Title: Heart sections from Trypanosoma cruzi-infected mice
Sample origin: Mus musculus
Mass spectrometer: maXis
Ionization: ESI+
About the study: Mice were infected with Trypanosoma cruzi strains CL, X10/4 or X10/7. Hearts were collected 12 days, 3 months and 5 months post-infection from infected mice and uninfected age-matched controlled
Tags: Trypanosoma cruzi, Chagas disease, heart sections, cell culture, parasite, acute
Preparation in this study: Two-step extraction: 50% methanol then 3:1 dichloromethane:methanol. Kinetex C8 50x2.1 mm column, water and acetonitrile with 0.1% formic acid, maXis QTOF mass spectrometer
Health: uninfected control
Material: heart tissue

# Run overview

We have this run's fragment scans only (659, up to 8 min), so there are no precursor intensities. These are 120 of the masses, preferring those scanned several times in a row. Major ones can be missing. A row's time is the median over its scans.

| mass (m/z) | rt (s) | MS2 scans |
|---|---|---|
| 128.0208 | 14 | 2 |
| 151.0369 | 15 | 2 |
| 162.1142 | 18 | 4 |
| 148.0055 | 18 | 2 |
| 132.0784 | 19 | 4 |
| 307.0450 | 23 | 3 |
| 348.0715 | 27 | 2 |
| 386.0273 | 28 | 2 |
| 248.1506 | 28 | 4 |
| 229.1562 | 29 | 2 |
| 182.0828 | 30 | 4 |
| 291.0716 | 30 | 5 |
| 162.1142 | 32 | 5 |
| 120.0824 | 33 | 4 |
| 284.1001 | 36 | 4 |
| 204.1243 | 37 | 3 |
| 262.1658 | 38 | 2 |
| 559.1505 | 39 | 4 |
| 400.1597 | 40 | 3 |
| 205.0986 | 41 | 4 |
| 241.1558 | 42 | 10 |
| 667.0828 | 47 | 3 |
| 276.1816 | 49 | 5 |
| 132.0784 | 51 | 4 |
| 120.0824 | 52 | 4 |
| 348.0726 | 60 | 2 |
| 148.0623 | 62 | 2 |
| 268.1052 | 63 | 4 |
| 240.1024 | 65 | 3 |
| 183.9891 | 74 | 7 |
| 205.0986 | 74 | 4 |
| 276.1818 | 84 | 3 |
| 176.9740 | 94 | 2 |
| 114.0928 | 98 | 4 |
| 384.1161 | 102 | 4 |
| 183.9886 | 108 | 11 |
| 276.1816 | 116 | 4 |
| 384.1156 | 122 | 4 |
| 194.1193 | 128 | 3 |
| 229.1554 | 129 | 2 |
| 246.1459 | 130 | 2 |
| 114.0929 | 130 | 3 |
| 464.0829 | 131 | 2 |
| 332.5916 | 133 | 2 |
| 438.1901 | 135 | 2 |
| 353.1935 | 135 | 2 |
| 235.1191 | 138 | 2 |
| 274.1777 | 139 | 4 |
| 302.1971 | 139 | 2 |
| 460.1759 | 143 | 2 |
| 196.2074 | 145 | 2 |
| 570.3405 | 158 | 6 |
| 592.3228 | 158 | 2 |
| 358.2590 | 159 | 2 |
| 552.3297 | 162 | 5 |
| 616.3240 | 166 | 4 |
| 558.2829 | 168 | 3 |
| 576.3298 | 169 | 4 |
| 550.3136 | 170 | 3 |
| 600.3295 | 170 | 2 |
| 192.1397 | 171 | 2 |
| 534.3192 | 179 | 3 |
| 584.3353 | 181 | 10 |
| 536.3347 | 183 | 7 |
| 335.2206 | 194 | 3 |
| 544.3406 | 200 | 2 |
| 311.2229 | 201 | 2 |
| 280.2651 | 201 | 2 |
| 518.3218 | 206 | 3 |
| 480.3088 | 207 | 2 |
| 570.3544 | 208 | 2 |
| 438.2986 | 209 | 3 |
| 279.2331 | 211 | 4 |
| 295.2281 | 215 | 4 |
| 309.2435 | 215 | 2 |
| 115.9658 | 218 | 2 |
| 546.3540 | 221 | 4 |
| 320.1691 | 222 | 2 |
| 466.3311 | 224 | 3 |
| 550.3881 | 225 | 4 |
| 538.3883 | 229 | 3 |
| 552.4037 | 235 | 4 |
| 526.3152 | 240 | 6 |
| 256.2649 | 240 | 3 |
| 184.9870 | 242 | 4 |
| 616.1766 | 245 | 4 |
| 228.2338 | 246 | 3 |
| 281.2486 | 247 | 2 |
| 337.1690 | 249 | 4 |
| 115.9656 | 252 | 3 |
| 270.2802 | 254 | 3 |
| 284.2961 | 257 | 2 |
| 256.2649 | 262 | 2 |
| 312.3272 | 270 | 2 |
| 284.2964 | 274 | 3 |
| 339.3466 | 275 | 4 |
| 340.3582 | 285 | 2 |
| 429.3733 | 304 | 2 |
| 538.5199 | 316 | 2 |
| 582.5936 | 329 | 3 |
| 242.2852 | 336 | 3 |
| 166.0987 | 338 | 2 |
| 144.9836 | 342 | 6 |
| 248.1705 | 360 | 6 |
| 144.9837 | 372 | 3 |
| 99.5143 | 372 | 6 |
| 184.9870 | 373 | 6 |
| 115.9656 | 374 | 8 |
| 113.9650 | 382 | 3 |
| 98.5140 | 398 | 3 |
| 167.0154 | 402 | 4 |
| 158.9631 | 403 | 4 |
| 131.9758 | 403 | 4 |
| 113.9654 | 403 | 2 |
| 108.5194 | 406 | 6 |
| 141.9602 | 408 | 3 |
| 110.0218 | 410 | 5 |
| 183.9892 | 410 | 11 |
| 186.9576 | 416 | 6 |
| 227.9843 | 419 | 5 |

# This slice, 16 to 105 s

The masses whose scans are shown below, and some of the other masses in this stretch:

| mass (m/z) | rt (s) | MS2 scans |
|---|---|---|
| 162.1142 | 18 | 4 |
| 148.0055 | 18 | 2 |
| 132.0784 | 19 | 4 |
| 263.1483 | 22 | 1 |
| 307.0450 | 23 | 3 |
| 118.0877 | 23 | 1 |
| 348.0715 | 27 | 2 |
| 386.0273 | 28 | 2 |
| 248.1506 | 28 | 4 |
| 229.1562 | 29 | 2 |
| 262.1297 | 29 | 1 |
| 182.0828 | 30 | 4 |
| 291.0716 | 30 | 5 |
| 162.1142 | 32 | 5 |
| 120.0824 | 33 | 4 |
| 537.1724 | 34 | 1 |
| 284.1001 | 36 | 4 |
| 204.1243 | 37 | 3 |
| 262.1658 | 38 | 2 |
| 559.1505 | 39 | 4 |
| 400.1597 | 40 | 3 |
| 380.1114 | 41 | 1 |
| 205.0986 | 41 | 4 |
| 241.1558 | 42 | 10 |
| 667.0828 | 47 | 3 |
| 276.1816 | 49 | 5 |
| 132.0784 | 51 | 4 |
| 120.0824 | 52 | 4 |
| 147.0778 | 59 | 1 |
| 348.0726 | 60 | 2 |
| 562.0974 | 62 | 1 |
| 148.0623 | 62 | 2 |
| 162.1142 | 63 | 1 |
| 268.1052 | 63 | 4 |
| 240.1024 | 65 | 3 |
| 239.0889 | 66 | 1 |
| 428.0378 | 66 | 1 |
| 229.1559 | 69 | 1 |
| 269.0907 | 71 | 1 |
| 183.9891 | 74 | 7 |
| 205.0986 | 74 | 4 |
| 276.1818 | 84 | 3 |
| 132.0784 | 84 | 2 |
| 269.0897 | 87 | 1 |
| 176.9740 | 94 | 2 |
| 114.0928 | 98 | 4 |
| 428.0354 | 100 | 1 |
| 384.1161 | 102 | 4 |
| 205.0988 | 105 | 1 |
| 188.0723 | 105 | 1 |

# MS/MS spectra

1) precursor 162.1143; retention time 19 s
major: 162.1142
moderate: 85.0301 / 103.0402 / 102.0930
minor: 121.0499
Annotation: The ion is C7H16NO3+. Estimated probability 1.00. Class: Organonitrogen compounds.
Peak assignments: 85.0301 C4H5O2+ | 102.0930 C5H12NO+ (loss of C2H4O2) | 103.0402 C4H7O3+ (loss of C3H9N) | 162.1142 C7H16NO3+ (precursor)

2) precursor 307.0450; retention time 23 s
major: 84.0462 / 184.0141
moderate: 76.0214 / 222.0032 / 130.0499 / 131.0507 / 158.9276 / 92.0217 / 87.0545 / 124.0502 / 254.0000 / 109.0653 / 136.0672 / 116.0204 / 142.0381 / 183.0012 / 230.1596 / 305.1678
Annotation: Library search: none. No confident formula. Small ions: 87.0545 C3H7N2O+, 84.0462 C4H6NO+.

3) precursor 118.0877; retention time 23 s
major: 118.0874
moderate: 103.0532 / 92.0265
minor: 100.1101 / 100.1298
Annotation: Best ion formula, uncertain: C5H12NO2+. A better scan would help confirm this.

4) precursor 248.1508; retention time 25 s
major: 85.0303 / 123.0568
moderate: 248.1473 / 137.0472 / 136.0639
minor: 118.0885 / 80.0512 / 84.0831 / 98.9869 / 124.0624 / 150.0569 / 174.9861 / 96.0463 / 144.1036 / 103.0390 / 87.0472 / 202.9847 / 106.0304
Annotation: Lipid: CAR 4:0;O (C11H21NO5, [M+H]+).
Peak assignments: 80.0512 C5H6N+ | 84.0831 C5H10N+ | 85.0303 C4H5O2+ | 96.0463 C5H6NO+ | 103.0390 C4H7O3+ | 106.0304 C6H4NO+ | 118.0885 C5H12NO2+ | 137.0472 C4H9O5+ | 144.1036 C7H14NO2+ | 150.0569 C8H8NO2+

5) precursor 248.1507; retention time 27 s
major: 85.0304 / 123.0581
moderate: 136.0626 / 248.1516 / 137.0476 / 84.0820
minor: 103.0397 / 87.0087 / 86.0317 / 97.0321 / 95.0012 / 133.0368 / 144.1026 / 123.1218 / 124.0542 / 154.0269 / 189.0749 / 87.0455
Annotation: Level 3: CAR 4:0;O | C11H21NO5 | [M+H]+.
Peak assignments: 84.0820 C5H10N+ | 85.0304 C4H5O2+ | 87.0087 C3H3O3+ | 87.0455 C4H7O2+ | 103.0397 C4H7O3+ | 136.0626 C4H10NO4+ | 137.0476 C4H9O5+ | 144.1026 C7H14NO2+ | 248.1516 C11H22NO5+ (precursor)

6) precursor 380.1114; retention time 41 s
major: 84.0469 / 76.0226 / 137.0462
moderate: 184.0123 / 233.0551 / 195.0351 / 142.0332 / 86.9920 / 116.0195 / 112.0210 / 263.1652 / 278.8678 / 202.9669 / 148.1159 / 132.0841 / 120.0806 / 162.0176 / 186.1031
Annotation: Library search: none. Formula candidates: C17H22N3O3S2+ 0.27. Small ions: 84.0469 C4H6NO+.

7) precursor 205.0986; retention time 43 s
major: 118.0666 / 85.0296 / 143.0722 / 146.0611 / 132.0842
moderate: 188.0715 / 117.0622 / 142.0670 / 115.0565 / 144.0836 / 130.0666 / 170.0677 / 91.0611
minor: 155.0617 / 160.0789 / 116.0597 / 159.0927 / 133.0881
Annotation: Ion C11H13N2O2+, likely [M+H]+ of C11H12N2O2; structure open. Estimated probability 0.93.
Candidates for C11H12N2O2 [M+H]+, with the chance of each: Tryptophan, NC(Cc1c[nH]c2ccccc12)C(=O)O, p=35% | none of these, p=65%
Peak assignments: 85.0296 C4H5O2+ | 115.0565 C9H7+ (loss of C2H6N2O2) | 118.0666 C8H8N+ (loss of C3H5NO2) | 130.0666 C9H8N+ (loss of C2H5NO2) | 142.0670 C10H8N+ (loss of CH5NO2) | 144.0836 C10H10N+ (loss of CH3NO2) | 146.0611 C9H8NO+ (loss of C2H5NO) | 155.0617 C10H7N2+ | 159.0927 C10H11N2+ (loss of CH2O2) | 160.0789 C10H10NO+ (loss of CH3NO) | 188.0715 C11H10NO2+ (loss of NH3)

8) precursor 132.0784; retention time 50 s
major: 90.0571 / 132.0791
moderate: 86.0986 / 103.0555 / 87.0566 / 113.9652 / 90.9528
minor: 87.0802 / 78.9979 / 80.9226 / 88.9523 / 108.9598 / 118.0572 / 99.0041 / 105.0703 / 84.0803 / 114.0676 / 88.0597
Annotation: Likely Creatine, CN(CC(=O)O)C(=N)N (C4H9N3O2, [M+H]+). Estimated probability 0.79. Class: Carboxylic acids and derivatives. A better scan would help confirm this.
Candidates for C4H9N3O2 [M+H]+, with the chance of each: Creatine, CN(CC(=O)O)C(=N)N, p=79% | 2-carbamimidamidopropanoic acid, CC(NC(=N)N)C(=O)O, p=3% | none of these, p=18%
Peak assignments: 87.0566 C3H7N2O+ (loss of CH3NO) | 90.0571 C3H8NO2+ (loss of CH2N2) | 114.0676 C4H8N3O+ (loss of H2O) | 132.0791 C4H10N3O2+ (precursor)

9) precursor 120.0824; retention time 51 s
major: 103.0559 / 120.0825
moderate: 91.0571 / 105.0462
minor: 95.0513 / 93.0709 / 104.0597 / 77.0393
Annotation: The ion is C8H10N+. Estimated probability 1.00.
Peak assignments: 77.0393 C6H5+ (loss of C2H5N) | 93.0709 C7H9+ (loss of HCN) | 103.0559 C8H7+ (loss of NH3) | 120.0825 C8H10N+ (precursor)

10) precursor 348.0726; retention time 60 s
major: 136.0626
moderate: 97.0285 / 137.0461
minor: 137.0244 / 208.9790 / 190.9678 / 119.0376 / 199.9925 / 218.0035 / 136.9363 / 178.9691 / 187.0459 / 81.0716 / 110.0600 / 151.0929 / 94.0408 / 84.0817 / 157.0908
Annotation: Tentatively adenosine 5'-monophosphate, Nc1ncnc2c1ncn2C1OC(COP(=O)(O)O)C(O)C1O (C10H14N5O7P, [M+H]+). Estimated probability 0.60. Class: Purine nucleotides.
Candidates for C10H14N5O7P [M+H]+, with the chance of each: adenosine 5'-monophosphate, Nc1ncnc2c1ncn2C1OC(COP(=O)(O)O)C(O)C1O, p=60% | Alpha-adenosine monophosphate, Nc1ncnc2ncn(C3OC(COP(=O)(O)O)C(O)C3O)c12, p=8% | 2'-Adenylic acid, Nc1ncnc2c1ncn2C1OC(CO)C(O)C1OP(=O)(O)O, p=8% | 7-(5-O-phosphono-ribofuranosyl)-7H-purin-2-amine, N=c1nc2ncn(C3OC(COP(=O)(O)O)C(O)C3O)c2c[nH]1, p=6% | 3'-AMP, Nc1ncnc2c1ncn2C1OC(CO)C(OP(=O)(O)O)C1O, p=4% | none of these, p=14%
Peak assignments: 81.0716 C6H9+ | 97.0285 C5H5O2+

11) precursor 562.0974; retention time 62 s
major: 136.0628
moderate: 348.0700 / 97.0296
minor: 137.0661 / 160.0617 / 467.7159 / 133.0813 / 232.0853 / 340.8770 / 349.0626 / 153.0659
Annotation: Likely Nc1ncnc2c1ncn2C1OC(COP(=O)(O)OP(=O)(O)OCC(O)C(O)C(O)CO)C(O)C1O (C15H25N5O14P2, [M+H]+). Estimated probability 0.70. Class: Purine nucleotides.
Candidates for C15H25N5O14P2 [M+H]+, with the chance of each: Nc1ncnc2c1ncn2C1OC(COP(=O)(O)OP(=O)(O)OCC(O)C(O)C(O)CO)C(O)C1O, p=70% | none of these, p=30%
Peak assignments: 97.0296 C5H5O2+

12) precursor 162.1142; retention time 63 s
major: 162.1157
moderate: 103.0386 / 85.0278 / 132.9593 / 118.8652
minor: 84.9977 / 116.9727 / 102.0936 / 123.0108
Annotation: The ion is C7H16NO3+.

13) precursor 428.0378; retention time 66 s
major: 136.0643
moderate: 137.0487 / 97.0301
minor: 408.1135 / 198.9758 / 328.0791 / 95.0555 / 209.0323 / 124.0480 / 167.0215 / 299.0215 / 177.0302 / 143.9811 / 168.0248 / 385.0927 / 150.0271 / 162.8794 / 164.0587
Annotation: Adenosine 5'-diphosphate, Nc1ncnc2c1ncn2C1OC(COP(=O)(O)OP(=O)(O)O)C(O)C1O or a close isomer (C10H15N5O10P2, [M+H]+). Estimated probability 0.93.
Candidates for C10H15N5O10P2 [M+H]+, with the chance of each: Adenosine 5'-diphosphate, Nc1ncnc2c1ncn2C1OC(COP(=O)(O)OP(=O)(O)O)C(O)C1O, p=44% | Adenosine 3',5'-diphosphate, Nc1ncnc2c1ncn2C1OC(COP(=O)(O)O)C(OP(=O)(O)O)C1O, p=8% | none of these, p=48%
Peak assignments: 97.0301 C5H5O2+

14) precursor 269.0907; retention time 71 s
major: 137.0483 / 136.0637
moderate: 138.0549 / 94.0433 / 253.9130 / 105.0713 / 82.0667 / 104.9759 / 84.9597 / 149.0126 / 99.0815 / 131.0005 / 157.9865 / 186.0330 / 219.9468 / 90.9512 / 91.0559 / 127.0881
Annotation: Ion C10H13N4O5+, likely [M+H]+ of C10H12N4O5; structure open. A better scan would help confirm this. Estimated probability 0.83.
Candidates for C10H12N4O5 [M+H]+, with the chance of each: Inosine, O=c1nc[nH]c2c1ncn2C1OC(CO)C(O)C1O, p=24% | Allopurinol riboside, OCC1OC(n2ncc3c(O)ncnc32)C(O)C1O, p=5% | none of these, p=71%
Peak assignments: 82.0667 C5H8N+ | 91.0559 C7H7+ | 99.0815 C6H11O+ | 105.0713 C8H9+ | 127.0881 C6H11N2O+ | 131.0005 C4H3O5+ | 137.0483 C5H5N4O+ | 157.9865 C3N3O5+

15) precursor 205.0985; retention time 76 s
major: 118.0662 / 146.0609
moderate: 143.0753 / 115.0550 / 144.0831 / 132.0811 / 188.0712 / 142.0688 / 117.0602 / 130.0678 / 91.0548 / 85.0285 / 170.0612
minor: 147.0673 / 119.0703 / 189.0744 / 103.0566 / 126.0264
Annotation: C11H12N2O2, [M+H]+: Tryptophan or an isomer (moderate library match). NC(Cc1c[nH]c2ccccc12)C(=O)O. Compound class: Organoheterocyclic compounds > Indoles and derivatives.
Peak assignments: 91.0548 C7H7+ | 115.0550 C9H7+ (loss of C2H6N2O2) | 118.0662 C8H8N+ (loss of C3H5NO2) | 130.0678 C9H8N+ (loss of C2H5NO2) | 132.0811 C9H10N+ (loss of C2H3NO2) | 144.0831 C10H10N+ (loss of CH3NO2) | 146.0609 C9H8NO+ (loss of C2H5NO) | 170.0612 C11H8NO+ (loss of H2O + NH3) | 188.0712 C11H10NO2+ (loss of NH3)

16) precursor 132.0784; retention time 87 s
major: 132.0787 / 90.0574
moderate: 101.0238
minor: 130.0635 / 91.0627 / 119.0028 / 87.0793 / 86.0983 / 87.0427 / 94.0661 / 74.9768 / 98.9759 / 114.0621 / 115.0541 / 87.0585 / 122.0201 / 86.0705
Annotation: Ion C4H10N3O2+, likely [M+H]+ of C4H9N3O2; structure open. Estimated probability 0.91. Class: Carboxylic acids and derivatives.
Candidates for C4H9N3O2 [M+H]+, with the chance of each: Creatine, CN(CC(=O)O)C(=N)N, p=33% | 2-carbamimidamidopropanoic acid, CC(NC(=N)N)C(=O)O, p=3% | none of these, p=64%
Peak assignments: 86.0705 C3H8N3+ (loss of CH2O2) | 90.0574 C3H8NO2+ (loss of CH2N2) | 132.0787 C4H10N3O2+ (precursor)

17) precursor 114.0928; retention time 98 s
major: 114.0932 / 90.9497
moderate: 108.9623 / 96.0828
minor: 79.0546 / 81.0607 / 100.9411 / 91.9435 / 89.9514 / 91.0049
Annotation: Best ion formula, uncertain: C6H12NO+. A better scan would help confirm this.

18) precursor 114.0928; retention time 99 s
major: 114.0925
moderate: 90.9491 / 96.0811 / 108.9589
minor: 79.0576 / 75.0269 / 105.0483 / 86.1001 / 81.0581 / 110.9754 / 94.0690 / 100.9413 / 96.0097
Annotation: Best ion formula, uncertain: C6H12NO+. A better scan would help confirm this.

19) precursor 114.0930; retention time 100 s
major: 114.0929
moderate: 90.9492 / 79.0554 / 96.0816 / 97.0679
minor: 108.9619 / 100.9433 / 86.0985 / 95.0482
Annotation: Best ion formula, uncertain: C6H12NO+. A better scan would help confirm this.

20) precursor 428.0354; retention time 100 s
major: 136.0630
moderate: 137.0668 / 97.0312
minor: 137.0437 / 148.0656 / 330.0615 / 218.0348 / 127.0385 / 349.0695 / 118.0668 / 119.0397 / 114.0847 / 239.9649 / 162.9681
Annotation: Tentatively Adenosine 5'-diphosphate, Nc1ncnc2c1ncn2C1OC(COP(=O)(O)OP(=O)(O)O)C(O)C1O or a related isomer (C10H15N5O10P2, [M+H]+). Estimated probability 0.56. Class: Purine nucleotides.
Candidates for C10H15N5O10P2 [M+H]+, with the chance of each: Adenosine 5'-diphosphate, Nc1ncnc2c1ncn2C1OC(COP(=O)(O)OP(=O)(O)O)C(O)C1O, p=26% | Adenosine 3',5'-diphosphate, Nc1ncnc2c1ncn2C1OC(COP(=O)(O)O)C(OP(=O)(O)O)C1O, p=9% | adenosine-2'-5'-diphosphate, Nc1ncnc2c1ncn2C1OC(COP(=O)(O)O)C(O)C1OP(=O)(O)O, p=7% | none of these, p=58%
Peak assignments: 97.0312 C5H5O2+ | 330.0615 C10H13N5O6P+ (loss of H3PO4)

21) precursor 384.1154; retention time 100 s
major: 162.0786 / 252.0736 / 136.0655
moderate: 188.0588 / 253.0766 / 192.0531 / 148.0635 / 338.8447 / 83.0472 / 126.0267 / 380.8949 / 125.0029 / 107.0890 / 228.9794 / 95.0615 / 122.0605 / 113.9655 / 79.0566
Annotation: [M+H]+ of C14H17N5O8: S-N6-succinyladenosine, O=C(O)CC(Nc1ncnc2c1ncn2C1OC(CO)C(O)C1O)C(=O)O. Estimated probability 0.98.
Candidates for C14H17N5O8 [M+H]+, with the chance of each: S-N6-succinyladenosine, O=C(O)CC(Nc1ncnc2c1ncn2C1OC(CO)C(O)C1O)C(=O)O, p=98% | none of these, p=2%
Peak assignments: 79.0566 C6H7+ | 95.0615 C5H7N2+ | 122.0605 C7H8NO+

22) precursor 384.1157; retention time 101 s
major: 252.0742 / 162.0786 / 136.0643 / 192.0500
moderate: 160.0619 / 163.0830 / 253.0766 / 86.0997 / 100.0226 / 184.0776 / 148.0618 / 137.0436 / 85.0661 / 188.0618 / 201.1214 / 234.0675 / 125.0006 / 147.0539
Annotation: Likely S-N6-succinyladenosine, O=C(O)CC(Nc1ncnc2c1ncn2C1OC(CO)C(O)C1O)C(=O)O (C14H17N5O8, [M+H]+). Estimated probability 0.87.
Candidates for C14H17N5O8 [M+H]+, with the chance of each: S-N6-succinyladenosine, O=C(O)CC(Nc1ncnc2c1ncn2C1OC(CO)C(O)C1O)C(=O)O, p=87% | none of these, p=13%
Peak assignments: 85.0661 C5H9O+ | 125.0006 C4HN2O3+ | 184.0776 C12H10NO+

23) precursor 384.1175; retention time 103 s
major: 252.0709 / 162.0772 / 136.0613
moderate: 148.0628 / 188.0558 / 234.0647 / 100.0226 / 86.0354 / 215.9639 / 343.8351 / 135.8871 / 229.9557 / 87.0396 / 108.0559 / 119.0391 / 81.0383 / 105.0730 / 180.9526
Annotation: Tentatively S-N6-succinyladenosine, O=C(O)CC(Nc1ncnc2c1ncn2C1OC(CO)C(O)C1O)C(=O)O (C14H17N5O8, [M+H]+). Estimated probability 0.60. Class: Purine nucleosides.
Candidates for C14H17N5O8 [M+H]+, with the chance of each: S-N6-succinyladenosine, O=C(O)CC(Nc1ncnc2c1ncn2C1OC(CO)C(O)C1O)C(=O)O, p=60% | none of these, p=40%
Peak assignments: 108.0559 C5H6N3+ | 252.0709 C8H14NO8+

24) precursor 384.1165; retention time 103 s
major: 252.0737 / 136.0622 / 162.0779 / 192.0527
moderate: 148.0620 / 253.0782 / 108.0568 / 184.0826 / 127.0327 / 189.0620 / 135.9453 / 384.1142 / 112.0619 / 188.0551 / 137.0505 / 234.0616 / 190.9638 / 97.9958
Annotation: Likely S-N6-succinyladenosine, O=C(O)CC(Nc1ncnc2c1ncn2C1OC(CO)C(O)C1O)C(=O)O (C14H17N5O8, [M+H]+). Estimated probability 0.79.
Candidates for C14H17N5O8 [M+H]+, with the chance of each: S-N6-succinyladenosine, O=C(O)CC(Nc1ncnc2c1ncn2C1OC(CO)C(O)C1O)C(=O)O, p=79% | none of these, p=21%
Peak assignments: 108.0568 C5H6N3+ | 189.0620 C5H9N4O4+ | 234.0616 C8H12NO7+ | 384.1142 C14H18N5O8+ (precursor)

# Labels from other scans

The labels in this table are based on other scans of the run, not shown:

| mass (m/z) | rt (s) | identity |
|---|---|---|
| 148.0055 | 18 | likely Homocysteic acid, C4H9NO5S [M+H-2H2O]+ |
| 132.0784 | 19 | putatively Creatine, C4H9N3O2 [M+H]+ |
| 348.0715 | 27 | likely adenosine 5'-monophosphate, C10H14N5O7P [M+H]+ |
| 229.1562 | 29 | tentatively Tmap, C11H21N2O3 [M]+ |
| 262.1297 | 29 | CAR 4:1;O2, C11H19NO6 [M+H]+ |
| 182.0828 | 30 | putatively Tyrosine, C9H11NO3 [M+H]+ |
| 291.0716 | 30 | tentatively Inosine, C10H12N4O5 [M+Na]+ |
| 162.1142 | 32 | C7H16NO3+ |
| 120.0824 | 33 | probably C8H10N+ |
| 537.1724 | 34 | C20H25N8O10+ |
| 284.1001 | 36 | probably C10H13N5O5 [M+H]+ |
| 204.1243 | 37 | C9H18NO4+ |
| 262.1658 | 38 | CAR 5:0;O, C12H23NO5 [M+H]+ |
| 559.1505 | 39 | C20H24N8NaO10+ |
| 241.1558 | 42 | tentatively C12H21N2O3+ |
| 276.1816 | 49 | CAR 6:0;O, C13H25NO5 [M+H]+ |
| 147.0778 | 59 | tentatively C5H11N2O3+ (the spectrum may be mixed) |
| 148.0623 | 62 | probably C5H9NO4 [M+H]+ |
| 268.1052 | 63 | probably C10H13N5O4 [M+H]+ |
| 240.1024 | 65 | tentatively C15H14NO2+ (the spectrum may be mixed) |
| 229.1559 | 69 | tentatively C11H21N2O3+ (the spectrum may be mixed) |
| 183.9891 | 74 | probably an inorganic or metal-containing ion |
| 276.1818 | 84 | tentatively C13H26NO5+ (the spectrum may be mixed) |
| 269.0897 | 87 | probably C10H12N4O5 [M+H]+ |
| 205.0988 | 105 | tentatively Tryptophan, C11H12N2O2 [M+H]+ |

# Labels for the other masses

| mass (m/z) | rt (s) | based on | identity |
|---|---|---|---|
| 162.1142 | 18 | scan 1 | C7H16NO3+ |
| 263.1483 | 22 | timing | probably [2M+H]+ of the molecule that gives 132.0784 (putatively Creatine) |
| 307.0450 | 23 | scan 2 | not assigned |
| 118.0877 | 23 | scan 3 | tentatively C5H12NO2+ |
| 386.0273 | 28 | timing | probably [M+K]+ of the molecule that gives 348.0715 (likely adenosine 5'-monophosphate) |
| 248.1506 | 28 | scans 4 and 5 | CAR 4:0;O, C11H21NO5 [M+H]+ |
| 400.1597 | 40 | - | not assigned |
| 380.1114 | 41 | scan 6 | not assigned |
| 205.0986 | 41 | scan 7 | probably C11H12N2O2 [M+H]+ |
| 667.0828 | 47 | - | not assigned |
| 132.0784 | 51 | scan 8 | likely Creatine, C4H9N3O2 [M+H]+ |
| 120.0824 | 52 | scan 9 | C8H10N+ |
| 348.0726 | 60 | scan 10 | tentatively adenosine 5'-monophosphate, C10H14N5O7P [M+H]+ |
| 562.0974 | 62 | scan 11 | likely Nc1ncnc2c1ncn2C1OC(COP(=O)(O)OP(=O)(O)OCC(O)C(O)C(O)CO)C(O)C1O, C15H25N5O14P2 [M+H]+ |
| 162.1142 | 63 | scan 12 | probably C7H16NO3+ |
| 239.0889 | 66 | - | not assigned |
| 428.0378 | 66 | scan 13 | Adenosine 5'-diphosphate or an isomer, C10H15N5O10P2 [M+H]+ |
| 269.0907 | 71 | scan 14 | probably C10H12N4O5 [M+H]+ |
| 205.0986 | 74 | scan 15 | tentatively Tryptophan or an isomer, C11H12N2O2 [M+H]+ |
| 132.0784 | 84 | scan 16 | probably C4H9N3O2 [M+H]+ |
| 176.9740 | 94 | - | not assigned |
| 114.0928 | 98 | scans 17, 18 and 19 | tentatively C6H12NO+ |
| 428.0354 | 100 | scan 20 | tentatively Adenosine 5'-diphosphate or an isomer, C10H15N5O10P2 [M+H]+ |
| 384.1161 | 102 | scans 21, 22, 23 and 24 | S-N6-succinyladenosine, C14H17N5O8 [M+H]+ |
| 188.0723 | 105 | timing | probably [M+H-NH3]+ of the molecule that gives 205.0988 (tentatively Tryptophan) |

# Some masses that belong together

- At 19 s, 2 masses probably come from one molecule, putatively Creatine (C4H9N3O2): 132.0784 [M+H]+ and 263.1483 [2M+H]+.
- At 27 s, 2 masses probably come from one molecule, likely adenosine 5'-monophosphate (C10H14N5O7P): 348.0715 [M+H]+ and 386.0273 [M+K]+.
- At 105 s, 2 masses probably come from one molecule, tentatively Tryptophan (C11H12N2O2): 205.0988 [M+H]+ and 188.0723 [M+H-NH3]+.